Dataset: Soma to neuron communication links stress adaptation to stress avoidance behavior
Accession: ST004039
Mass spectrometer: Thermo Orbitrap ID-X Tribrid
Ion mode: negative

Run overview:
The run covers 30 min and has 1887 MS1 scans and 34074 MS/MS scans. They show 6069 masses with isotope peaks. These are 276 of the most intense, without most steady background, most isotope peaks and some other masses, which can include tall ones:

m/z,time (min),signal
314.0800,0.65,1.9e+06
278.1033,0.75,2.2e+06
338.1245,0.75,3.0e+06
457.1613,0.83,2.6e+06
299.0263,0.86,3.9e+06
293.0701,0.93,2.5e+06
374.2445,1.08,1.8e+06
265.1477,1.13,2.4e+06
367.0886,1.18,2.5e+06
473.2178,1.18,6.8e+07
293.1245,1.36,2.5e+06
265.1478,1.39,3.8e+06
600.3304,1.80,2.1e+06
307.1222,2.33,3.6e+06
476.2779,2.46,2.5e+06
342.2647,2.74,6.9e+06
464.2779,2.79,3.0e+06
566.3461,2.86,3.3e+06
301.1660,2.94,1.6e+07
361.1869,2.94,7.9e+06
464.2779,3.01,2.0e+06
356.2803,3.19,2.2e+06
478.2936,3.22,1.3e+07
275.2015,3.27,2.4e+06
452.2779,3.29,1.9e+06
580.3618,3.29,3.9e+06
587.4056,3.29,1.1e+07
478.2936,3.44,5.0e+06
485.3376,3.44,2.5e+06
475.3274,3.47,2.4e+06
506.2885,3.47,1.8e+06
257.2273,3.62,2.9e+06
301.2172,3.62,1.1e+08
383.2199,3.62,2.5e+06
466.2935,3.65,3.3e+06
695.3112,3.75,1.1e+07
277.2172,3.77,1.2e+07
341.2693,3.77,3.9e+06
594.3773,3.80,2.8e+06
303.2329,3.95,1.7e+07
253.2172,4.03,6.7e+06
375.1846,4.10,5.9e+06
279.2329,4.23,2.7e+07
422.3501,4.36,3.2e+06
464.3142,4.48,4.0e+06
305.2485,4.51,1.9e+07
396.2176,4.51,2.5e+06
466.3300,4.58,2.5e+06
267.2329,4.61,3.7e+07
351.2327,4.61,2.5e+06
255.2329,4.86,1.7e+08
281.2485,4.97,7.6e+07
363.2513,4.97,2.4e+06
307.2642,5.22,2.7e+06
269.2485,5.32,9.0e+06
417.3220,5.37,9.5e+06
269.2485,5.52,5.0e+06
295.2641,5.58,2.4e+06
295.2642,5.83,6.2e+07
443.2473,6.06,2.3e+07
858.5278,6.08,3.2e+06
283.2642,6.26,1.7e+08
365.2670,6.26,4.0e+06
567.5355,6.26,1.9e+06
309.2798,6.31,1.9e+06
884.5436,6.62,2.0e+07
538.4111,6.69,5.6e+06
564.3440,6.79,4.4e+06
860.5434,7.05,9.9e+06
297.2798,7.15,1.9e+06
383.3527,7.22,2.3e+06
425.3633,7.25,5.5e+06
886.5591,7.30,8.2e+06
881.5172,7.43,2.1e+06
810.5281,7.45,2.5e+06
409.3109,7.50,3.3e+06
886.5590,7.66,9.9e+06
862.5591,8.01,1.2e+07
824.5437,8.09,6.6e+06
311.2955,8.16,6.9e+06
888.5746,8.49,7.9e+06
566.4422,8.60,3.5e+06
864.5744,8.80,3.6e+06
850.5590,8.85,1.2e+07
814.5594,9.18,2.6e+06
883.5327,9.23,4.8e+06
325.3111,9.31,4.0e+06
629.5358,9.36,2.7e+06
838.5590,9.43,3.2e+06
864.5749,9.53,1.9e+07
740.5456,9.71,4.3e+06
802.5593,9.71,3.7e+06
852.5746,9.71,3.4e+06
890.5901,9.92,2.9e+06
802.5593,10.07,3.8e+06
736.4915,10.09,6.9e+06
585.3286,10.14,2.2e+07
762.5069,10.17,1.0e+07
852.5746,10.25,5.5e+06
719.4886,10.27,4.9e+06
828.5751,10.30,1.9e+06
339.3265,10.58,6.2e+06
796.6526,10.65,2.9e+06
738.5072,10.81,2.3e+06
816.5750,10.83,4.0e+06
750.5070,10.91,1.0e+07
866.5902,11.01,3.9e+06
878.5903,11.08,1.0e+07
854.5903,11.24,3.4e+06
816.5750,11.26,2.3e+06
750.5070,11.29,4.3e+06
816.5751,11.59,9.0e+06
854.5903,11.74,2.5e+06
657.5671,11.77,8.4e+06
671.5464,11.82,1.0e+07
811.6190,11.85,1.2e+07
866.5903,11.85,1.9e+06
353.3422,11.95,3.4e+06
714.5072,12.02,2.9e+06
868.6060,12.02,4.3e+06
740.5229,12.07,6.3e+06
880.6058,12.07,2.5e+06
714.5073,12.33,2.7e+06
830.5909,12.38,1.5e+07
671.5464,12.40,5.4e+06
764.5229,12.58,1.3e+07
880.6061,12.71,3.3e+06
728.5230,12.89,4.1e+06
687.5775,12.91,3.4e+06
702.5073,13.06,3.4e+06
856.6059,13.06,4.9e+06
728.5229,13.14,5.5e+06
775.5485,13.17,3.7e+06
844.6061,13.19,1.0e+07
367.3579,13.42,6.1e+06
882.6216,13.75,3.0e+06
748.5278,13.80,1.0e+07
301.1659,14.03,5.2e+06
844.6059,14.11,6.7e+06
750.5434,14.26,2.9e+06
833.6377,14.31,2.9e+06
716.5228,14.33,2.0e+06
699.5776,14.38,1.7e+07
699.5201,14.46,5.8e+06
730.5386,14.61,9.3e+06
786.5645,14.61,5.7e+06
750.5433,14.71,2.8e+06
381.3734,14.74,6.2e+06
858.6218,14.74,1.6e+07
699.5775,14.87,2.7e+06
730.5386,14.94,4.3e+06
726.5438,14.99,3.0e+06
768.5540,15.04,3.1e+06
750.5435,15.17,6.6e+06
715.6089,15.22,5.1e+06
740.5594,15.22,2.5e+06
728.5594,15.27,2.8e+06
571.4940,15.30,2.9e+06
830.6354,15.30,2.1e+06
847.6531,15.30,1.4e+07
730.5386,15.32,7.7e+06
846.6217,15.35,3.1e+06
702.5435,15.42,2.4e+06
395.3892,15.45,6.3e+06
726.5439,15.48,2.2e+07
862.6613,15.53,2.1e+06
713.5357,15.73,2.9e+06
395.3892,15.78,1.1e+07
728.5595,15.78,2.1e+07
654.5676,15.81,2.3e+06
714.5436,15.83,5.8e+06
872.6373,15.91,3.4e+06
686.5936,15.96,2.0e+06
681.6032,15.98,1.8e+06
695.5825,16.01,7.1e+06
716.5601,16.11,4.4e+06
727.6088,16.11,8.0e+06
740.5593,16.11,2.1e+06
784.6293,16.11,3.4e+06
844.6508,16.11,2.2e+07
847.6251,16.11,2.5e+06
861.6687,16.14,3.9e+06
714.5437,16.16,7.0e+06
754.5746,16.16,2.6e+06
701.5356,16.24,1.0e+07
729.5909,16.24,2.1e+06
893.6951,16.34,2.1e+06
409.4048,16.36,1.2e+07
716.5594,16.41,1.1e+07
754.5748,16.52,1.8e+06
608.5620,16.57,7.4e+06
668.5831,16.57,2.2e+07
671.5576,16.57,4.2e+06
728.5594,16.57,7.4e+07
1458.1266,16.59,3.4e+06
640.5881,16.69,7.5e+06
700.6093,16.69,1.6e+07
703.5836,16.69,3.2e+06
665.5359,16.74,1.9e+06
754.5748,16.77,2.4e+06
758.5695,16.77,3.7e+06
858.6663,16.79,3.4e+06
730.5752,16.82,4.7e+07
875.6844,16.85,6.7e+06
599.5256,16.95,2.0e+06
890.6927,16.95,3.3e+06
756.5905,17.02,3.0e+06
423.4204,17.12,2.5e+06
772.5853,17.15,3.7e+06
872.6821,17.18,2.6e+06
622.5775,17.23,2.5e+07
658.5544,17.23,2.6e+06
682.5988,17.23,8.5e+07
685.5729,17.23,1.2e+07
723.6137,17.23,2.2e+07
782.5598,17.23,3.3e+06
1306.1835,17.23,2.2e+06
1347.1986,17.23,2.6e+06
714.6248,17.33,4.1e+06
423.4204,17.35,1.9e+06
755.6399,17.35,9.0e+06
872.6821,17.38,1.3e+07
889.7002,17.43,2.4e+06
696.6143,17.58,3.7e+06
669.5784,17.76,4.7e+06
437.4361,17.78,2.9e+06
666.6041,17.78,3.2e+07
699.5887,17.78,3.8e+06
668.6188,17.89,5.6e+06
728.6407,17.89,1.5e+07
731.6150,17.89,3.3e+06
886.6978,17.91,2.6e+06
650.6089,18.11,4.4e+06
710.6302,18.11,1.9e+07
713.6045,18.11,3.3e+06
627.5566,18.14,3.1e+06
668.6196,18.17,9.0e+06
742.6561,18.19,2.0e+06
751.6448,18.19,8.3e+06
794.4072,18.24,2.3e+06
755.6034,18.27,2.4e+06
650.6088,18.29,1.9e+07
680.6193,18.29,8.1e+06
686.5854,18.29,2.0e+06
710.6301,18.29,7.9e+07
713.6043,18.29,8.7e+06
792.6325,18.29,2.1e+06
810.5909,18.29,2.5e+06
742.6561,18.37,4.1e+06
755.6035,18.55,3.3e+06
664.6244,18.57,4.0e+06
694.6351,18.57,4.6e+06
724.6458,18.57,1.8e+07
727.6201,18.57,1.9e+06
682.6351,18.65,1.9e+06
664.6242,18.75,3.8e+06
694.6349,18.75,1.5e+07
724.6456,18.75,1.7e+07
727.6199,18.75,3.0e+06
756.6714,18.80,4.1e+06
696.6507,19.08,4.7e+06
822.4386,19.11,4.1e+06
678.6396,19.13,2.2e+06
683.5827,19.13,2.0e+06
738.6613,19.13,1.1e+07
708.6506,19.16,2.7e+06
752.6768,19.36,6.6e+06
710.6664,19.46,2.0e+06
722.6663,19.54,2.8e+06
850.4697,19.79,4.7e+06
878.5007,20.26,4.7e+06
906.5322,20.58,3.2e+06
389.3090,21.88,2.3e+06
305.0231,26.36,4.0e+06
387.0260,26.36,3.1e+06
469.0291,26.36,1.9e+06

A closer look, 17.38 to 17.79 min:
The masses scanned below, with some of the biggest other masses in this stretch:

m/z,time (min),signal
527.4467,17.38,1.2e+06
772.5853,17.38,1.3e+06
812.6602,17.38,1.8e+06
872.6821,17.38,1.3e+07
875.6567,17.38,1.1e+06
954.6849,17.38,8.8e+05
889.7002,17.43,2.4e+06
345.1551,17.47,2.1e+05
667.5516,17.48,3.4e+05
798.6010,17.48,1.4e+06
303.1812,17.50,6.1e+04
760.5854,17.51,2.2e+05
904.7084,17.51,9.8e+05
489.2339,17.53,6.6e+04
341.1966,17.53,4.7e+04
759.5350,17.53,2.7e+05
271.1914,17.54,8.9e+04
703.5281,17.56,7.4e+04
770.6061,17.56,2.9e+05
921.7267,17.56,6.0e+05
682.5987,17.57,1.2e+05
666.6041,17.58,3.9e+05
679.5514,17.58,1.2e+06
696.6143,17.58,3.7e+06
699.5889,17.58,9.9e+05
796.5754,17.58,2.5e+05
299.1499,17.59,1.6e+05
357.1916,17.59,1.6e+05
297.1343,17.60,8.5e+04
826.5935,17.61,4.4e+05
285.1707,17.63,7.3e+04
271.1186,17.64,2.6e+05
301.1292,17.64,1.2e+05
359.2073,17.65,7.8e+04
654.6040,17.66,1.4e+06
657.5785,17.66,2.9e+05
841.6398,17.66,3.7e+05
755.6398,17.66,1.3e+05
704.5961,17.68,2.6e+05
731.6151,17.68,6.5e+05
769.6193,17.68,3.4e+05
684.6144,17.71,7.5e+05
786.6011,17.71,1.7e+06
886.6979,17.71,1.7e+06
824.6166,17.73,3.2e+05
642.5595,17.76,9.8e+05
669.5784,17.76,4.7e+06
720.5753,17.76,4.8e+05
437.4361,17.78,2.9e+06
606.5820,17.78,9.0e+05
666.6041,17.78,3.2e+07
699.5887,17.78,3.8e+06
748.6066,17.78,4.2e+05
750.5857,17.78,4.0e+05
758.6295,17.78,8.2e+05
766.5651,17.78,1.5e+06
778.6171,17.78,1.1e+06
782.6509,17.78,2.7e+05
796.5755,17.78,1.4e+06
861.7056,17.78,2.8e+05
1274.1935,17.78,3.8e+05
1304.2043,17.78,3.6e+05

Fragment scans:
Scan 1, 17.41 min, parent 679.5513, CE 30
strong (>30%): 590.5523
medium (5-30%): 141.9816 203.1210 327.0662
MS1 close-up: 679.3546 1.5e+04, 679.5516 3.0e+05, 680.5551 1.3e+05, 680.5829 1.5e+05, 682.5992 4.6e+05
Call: Reads as inorganic or metal-containing ion.

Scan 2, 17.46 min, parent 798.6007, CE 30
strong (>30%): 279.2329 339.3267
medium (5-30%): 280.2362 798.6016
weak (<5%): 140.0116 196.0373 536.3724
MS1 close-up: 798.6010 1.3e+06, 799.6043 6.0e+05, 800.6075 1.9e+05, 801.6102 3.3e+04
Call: Fragments are those of a phosphatidylethanolamine. Mass fits PE 18:2_22:0, C45H86NO8P, as [M-H]-. Double-bond positions are not determined.
Assigned peaks: 798.6016 C45H85NO8P- (precursor); 536.3724 C27H55NO7P-; 339.3267 C22H43O2-; 279.2329 C18H31O2-

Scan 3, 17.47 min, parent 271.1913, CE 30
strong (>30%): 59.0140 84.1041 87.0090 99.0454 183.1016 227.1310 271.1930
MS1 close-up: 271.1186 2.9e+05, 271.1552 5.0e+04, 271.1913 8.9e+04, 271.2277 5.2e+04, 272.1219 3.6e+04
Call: Tentative composition C15H27O4-. The spectrum may be mixed.
Assigned peaks: 271.1930 C15H27O4- (precursor); 99.0454 C5H7O2-; 87.0090 C3H3O3-; 59.0140 C2H3O2-

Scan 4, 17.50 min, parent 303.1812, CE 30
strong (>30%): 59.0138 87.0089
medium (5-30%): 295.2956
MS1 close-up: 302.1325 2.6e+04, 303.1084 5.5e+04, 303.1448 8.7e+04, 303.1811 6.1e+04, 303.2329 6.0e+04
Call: The ion is C15H27O6-.
Assigned peaks: 87.0089 C3H3O3-; 59.0138 C2H3O2-

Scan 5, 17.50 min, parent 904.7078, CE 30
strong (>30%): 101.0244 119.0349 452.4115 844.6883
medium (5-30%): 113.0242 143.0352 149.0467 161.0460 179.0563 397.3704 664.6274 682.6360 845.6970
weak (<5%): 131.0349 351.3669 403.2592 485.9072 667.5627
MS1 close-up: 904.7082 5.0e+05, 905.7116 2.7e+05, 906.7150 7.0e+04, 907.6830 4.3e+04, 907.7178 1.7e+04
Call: Ion C50H98NO12-, likely [M+CH3COO]- of C48H95NO10; structure open.
Assigned peaks: 844.6883 C48H94NO10-; 682.6360 C42H84NO5-; 452.4115 C28H54NO3-; 397.3704 C28H47N-•; 179.0563 C6H11O6-; 161.0460 C6H9O5-; 143.0352 C6H7O4-; 131.0349 C5H7O4-; 119.0349 C4H7O4-; 113.0242 C5H5O3-; 101.0244 C4H5O3-

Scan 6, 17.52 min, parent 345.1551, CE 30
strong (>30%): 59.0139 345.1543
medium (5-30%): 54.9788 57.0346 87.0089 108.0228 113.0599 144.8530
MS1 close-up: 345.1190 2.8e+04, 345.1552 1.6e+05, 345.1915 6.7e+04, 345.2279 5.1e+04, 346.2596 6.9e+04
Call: The ion is C16H25O8-.
Assigned peaks: 345.1543 C16H25O8- (precursor); 113.0599 C6H9O2-; 87.0089 C3H3O3-; 59.0139 C2H3O2-; 57.0346 C3H5O-

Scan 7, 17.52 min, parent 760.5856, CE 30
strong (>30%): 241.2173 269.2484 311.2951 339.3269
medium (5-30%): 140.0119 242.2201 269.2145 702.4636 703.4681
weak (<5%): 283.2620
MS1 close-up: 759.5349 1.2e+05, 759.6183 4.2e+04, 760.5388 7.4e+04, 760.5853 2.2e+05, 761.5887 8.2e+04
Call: phosphatidylethanolamine; PE 37:0; C42H84NO8P; [M-H]-.
Assigned peaks: 339.3269 C22H43O2-; 311.2951 C20H39O2-; 269.2484 C17H33O2-; 241.2173 C15H29O2-; 140.0119 C2H7NO4P-

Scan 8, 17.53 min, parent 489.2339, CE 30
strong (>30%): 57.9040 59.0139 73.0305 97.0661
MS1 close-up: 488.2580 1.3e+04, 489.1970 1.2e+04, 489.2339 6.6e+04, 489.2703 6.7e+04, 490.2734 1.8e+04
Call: Tentative composition C23H37O11-. The spectrum may be mixed.
Assigned peaks: 97.0661 C6H9O-; 73.0305 C3H5O2-; 59.0139 C2H3O2-

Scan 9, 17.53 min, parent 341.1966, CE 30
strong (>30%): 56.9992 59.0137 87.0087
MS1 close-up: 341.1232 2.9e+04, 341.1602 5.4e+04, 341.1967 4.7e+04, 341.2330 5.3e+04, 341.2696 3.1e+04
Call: The ion is C18H29O6-.
Assigned peaks: 87.0087 C3H3O3-; 59.0137 C2H3O2-; 56.9992 C2HO2-

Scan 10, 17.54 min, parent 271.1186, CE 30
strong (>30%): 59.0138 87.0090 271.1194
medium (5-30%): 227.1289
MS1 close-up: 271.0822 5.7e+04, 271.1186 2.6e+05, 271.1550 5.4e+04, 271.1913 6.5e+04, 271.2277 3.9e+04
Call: The ion is C13H19O6-.
Assigned peaks: 271.1194 C13H19O6- (precursor); 227.1289 C12H19O4-; 87.0090 C3H3O3-; 59.0138 C2H3O2-

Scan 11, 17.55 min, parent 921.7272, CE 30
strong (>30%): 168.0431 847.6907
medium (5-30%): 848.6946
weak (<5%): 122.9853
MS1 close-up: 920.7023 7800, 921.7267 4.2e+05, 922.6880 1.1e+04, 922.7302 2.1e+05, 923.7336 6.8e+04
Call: A weak lead: SM 43:0;O4, C48H99N2O8P, [M+CH3COO]-.
Assigned peaks: 847.6907 C47H96N2O8P-; 168.0431 C4H11NO4P-; 122.9853 C2H4O4P-

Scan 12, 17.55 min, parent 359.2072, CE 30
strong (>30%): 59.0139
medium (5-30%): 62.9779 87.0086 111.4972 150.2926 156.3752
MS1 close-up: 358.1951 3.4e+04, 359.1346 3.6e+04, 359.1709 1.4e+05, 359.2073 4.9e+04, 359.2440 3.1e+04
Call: Tentative composition C18H31O7-. The spectrum may be mixed.
Assigned peaks: 87.0086 C3H3O3-; 59.0139 C2H3O2-

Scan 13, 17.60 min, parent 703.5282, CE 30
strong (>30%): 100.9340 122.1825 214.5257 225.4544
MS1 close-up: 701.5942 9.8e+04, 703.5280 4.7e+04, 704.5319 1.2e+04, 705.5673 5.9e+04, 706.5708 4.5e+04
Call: Tentative composition C40H76ClO7-. This ion alone may not settle the call. Much of the strong signal is not assigned to this ion.

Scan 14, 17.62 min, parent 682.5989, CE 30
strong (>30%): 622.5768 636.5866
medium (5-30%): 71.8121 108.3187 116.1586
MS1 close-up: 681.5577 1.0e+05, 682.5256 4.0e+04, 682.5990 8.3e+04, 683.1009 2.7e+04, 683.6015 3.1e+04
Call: Tentative composition C41H80NO6-. The spectrum may be mixed.

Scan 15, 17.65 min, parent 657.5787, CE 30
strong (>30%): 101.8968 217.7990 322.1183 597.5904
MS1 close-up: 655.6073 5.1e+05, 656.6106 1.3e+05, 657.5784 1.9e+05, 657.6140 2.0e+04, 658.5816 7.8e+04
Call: Reads as inorganic or metal-containing ion.

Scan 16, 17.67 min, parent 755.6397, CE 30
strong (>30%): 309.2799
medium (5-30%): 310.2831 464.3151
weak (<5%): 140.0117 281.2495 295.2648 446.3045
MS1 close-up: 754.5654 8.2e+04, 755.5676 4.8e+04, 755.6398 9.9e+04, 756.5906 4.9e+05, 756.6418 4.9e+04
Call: Tentative formulas, best first: C45H87O8-, score 0.80. Under C45H87O8-: fragment formulas: 309.2799 C20H37O2-, 295.2648 C19H35O2-.

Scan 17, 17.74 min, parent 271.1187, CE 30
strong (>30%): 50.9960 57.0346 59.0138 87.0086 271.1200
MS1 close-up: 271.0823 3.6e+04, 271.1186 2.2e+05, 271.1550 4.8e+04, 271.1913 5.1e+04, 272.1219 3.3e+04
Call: Tentative composition C13H19O6-.
Assigned peaks: 271.1200 C13H19O6- (precursor); 87.0086 C3H3O3-; 59.0138 C2H3O2-; 57.0346 C3H5O-

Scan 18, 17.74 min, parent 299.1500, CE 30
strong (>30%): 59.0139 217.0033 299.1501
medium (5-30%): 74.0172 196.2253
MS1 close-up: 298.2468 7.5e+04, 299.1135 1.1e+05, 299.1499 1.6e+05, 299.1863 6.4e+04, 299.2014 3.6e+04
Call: Tentative composition C15H23O6-. This ion alone may not settle the call. The spectrum may be mixed.

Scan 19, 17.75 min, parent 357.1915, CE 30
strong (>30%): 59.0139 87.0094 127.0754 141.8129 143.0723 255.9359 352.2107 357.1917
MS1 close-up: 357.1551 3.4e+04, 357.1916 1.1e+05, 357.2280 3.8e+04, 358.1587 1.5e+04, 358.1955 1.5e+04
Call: The ion is C18H29O7-. A better scan would help confirm this.
Assigned peaks: 357.1917 C18H29O7- (precursor); 143.0723 C7H11O3-; 127.0754 C7H11O2-; 87.0094 C3H3O3-; 59.0139 C2H3O2-

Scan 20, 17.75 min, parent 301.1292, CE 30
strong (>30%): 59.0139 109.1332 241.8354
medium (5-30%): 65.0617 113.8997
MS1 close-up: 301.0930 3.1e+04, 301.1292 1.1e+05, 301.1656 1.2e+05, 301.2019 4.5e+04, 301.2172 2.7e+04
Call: The ion is C14H21O7-. A better scan would help confirm this. The spectrum may be mixed.

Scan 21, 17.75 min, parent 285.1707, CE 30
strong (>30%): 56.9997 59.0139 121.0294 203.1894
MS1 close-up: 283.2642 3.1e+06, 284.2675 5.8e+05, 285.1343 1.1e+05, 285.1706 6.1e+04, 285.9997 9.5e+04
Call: Tentative composition C15H25O5-. The spectrum may be mixed.
Assigned peaks: 121.0294 C7H5O2-; 59.0139 C2H3O2-

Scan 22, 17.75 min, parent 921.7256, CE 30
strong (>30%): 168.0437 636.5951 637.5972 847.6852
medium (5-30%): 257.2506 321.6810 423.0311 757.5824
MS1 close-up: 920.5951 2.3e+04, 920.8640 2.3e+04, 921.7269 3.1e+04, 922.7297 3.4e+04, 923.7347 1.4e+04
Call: The ion is C50H102N2O10P-. A better scan would help confirm this.

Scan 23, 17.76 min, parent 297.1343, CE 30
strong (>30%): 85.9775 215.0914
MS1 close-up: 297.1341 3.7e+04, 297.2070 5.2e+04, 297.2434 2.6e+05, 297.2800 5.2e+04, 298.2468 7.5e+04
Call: Tentative composition C15H21O6-. This ion alone may not settle the call. The spectrum may be mixed.

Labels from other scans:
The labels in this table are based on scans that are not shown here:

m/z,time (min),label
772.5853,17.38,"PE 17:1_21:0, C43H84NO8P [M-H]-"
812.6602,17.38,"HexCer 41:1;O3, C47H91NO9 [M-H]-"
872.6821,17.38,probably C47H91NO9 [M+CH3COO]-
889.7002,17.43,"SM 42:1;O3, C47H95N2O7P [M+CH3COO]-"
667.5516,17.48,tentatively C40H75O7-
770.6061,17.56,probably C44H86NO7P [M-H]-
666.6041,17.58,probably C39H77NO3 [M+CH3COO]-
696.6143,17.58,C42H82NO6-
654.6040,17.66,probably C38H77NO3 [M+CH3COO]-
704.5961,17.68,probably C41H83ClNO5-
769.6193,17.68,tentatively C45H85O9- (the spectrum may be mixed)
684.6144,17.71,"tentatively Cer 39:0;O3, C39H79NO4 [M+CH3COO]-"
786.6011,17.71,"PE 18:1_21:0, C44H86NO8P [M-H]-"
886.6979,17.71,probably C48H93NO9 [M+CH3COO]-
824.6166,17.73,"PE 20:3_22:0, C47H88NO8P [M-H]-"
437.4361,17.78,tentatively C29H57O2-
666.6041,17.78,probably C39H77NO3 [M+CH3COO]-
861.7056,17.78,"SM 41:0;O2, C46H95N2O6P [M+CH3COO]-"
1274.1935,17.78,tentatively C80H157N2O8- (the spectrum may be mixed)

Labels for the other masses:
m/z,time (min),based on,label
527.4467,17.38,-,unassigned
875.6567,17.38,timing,probably [M+NO3]- of the molecule that gives 812.6602 (HexCer 41:1;O3)
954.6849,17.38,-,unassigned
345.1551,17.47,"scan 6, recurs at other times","C16H25O8- (perhaps background, or a peak's tail)"
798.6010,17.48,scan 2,"PE 18:2_22:0, C45H86NO8P [M-H]-"
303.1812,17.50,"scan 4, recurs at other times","C15H27O6- (perhaps background, or a peak's tail)"
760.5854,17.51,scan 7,"PE 37:0, C42H84NO8P [M-H]-"
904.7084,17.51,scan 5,probably C48H95NO10 [M+CH3COO]-
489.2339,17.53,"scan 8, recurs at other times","tentatively C23H37O11- (the spectrum may be mixed) (perhaps background, or a peak's tail)"
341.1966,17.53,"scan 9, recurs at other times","C18H29O6- (perhaps background, or a peak's tail)"
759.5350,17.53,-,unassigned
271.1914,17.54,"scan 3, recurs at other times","tentatively C15H27O4- (the spectrum may be mixed) (perhaps background, or a peak's tail)"
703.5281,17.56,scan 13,tentatively C40H76ClO7- (the spectrum may be mixed)
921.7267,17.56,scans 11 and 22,"tentatively SM 43:0;O4, C48H99N2O8P [M+CH3COO]-"
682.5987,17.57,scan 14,tentatively C41H80NO6- (the spectrum may be mixed)
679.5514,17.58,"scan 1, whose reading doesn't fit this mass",unassigned
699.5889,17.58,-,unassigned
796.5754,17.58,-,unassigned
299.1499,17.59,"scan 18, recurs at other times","tentatively C15H23O6- (the spectrum may be mixed) (perhaps background, or a peak's tail)"
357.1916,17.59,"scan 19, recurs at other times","probably C18H29O7- (perhaps background, or a peak's tail)"
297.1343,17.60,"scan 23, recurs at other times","tentatively C15H21O6- (the spectrum may be mixed) (perhaps background, or a peak's tail)"
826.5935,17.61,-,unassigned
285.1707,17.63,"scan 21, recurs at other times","tentatively C15H25O5- (the spectrum may be mixed) (perhaps background, or a peak's tail)"
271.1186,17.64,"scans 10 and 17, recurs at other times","C13H19O6- (perhaps background, or a peak's tail)"
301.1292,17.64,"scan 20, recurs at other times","probably C14H21O7- (the spectrum may be mixed) (perhaps background, or a peak's tail)"
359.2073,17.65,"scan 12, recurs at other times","tentatively C18H31O7- (the spectrum may be mixed) (perhaps background, or a peak's tail)"
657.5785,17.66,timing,probably [M+NO3]- of the molecule that gives 654.6040 (C38H77NO3)
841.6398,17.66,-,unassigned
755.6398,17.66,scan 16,unassigned
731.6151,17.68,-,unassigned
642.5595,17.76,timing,probably [M+Cl]- of the molecule that gives 666.6041 (C39H77NO3)
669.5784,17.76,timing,probably [M+NO3]- of the molecule that gives 666.6041 (C39H77NO3)
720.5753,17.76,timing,probably [M+CF3COO]- of the molecule that gives 666.6041 (C39H77NO3)
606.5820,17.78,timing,probably [M-H]- of the molecule that gives 666.6041 (C39H77NO3)
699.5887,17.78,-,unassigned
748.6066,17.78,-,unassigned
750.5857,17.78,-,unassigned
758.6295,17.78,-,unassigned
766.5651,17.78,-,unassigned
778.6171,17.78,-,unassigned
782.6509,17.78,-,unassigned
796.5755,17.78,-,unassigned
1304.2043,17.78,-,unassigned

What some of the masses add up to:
- At 17.38 min, 2 masses probably come from one molecule, HexCer 41:1;O3 (C47H91NO9): 812.6602 [M-H]- and 875.6567 [M+NO3]-.
- At 17.66 min, 2 masses probably come from one molecule, C38H77NO3: 654.6040 [M+CH3COO]- and 657.5785 [M+NO3]-.
- At 17.78 min, 5 masses probably come from one molecule, C39H77NO3: 666.6041 [M+CH3COO]-, 606.5820 [M-H]-, 642.5595 [M+Cl]-, 669.5784 [M+NO3]- and 720.5753 [M+CF3COO]-.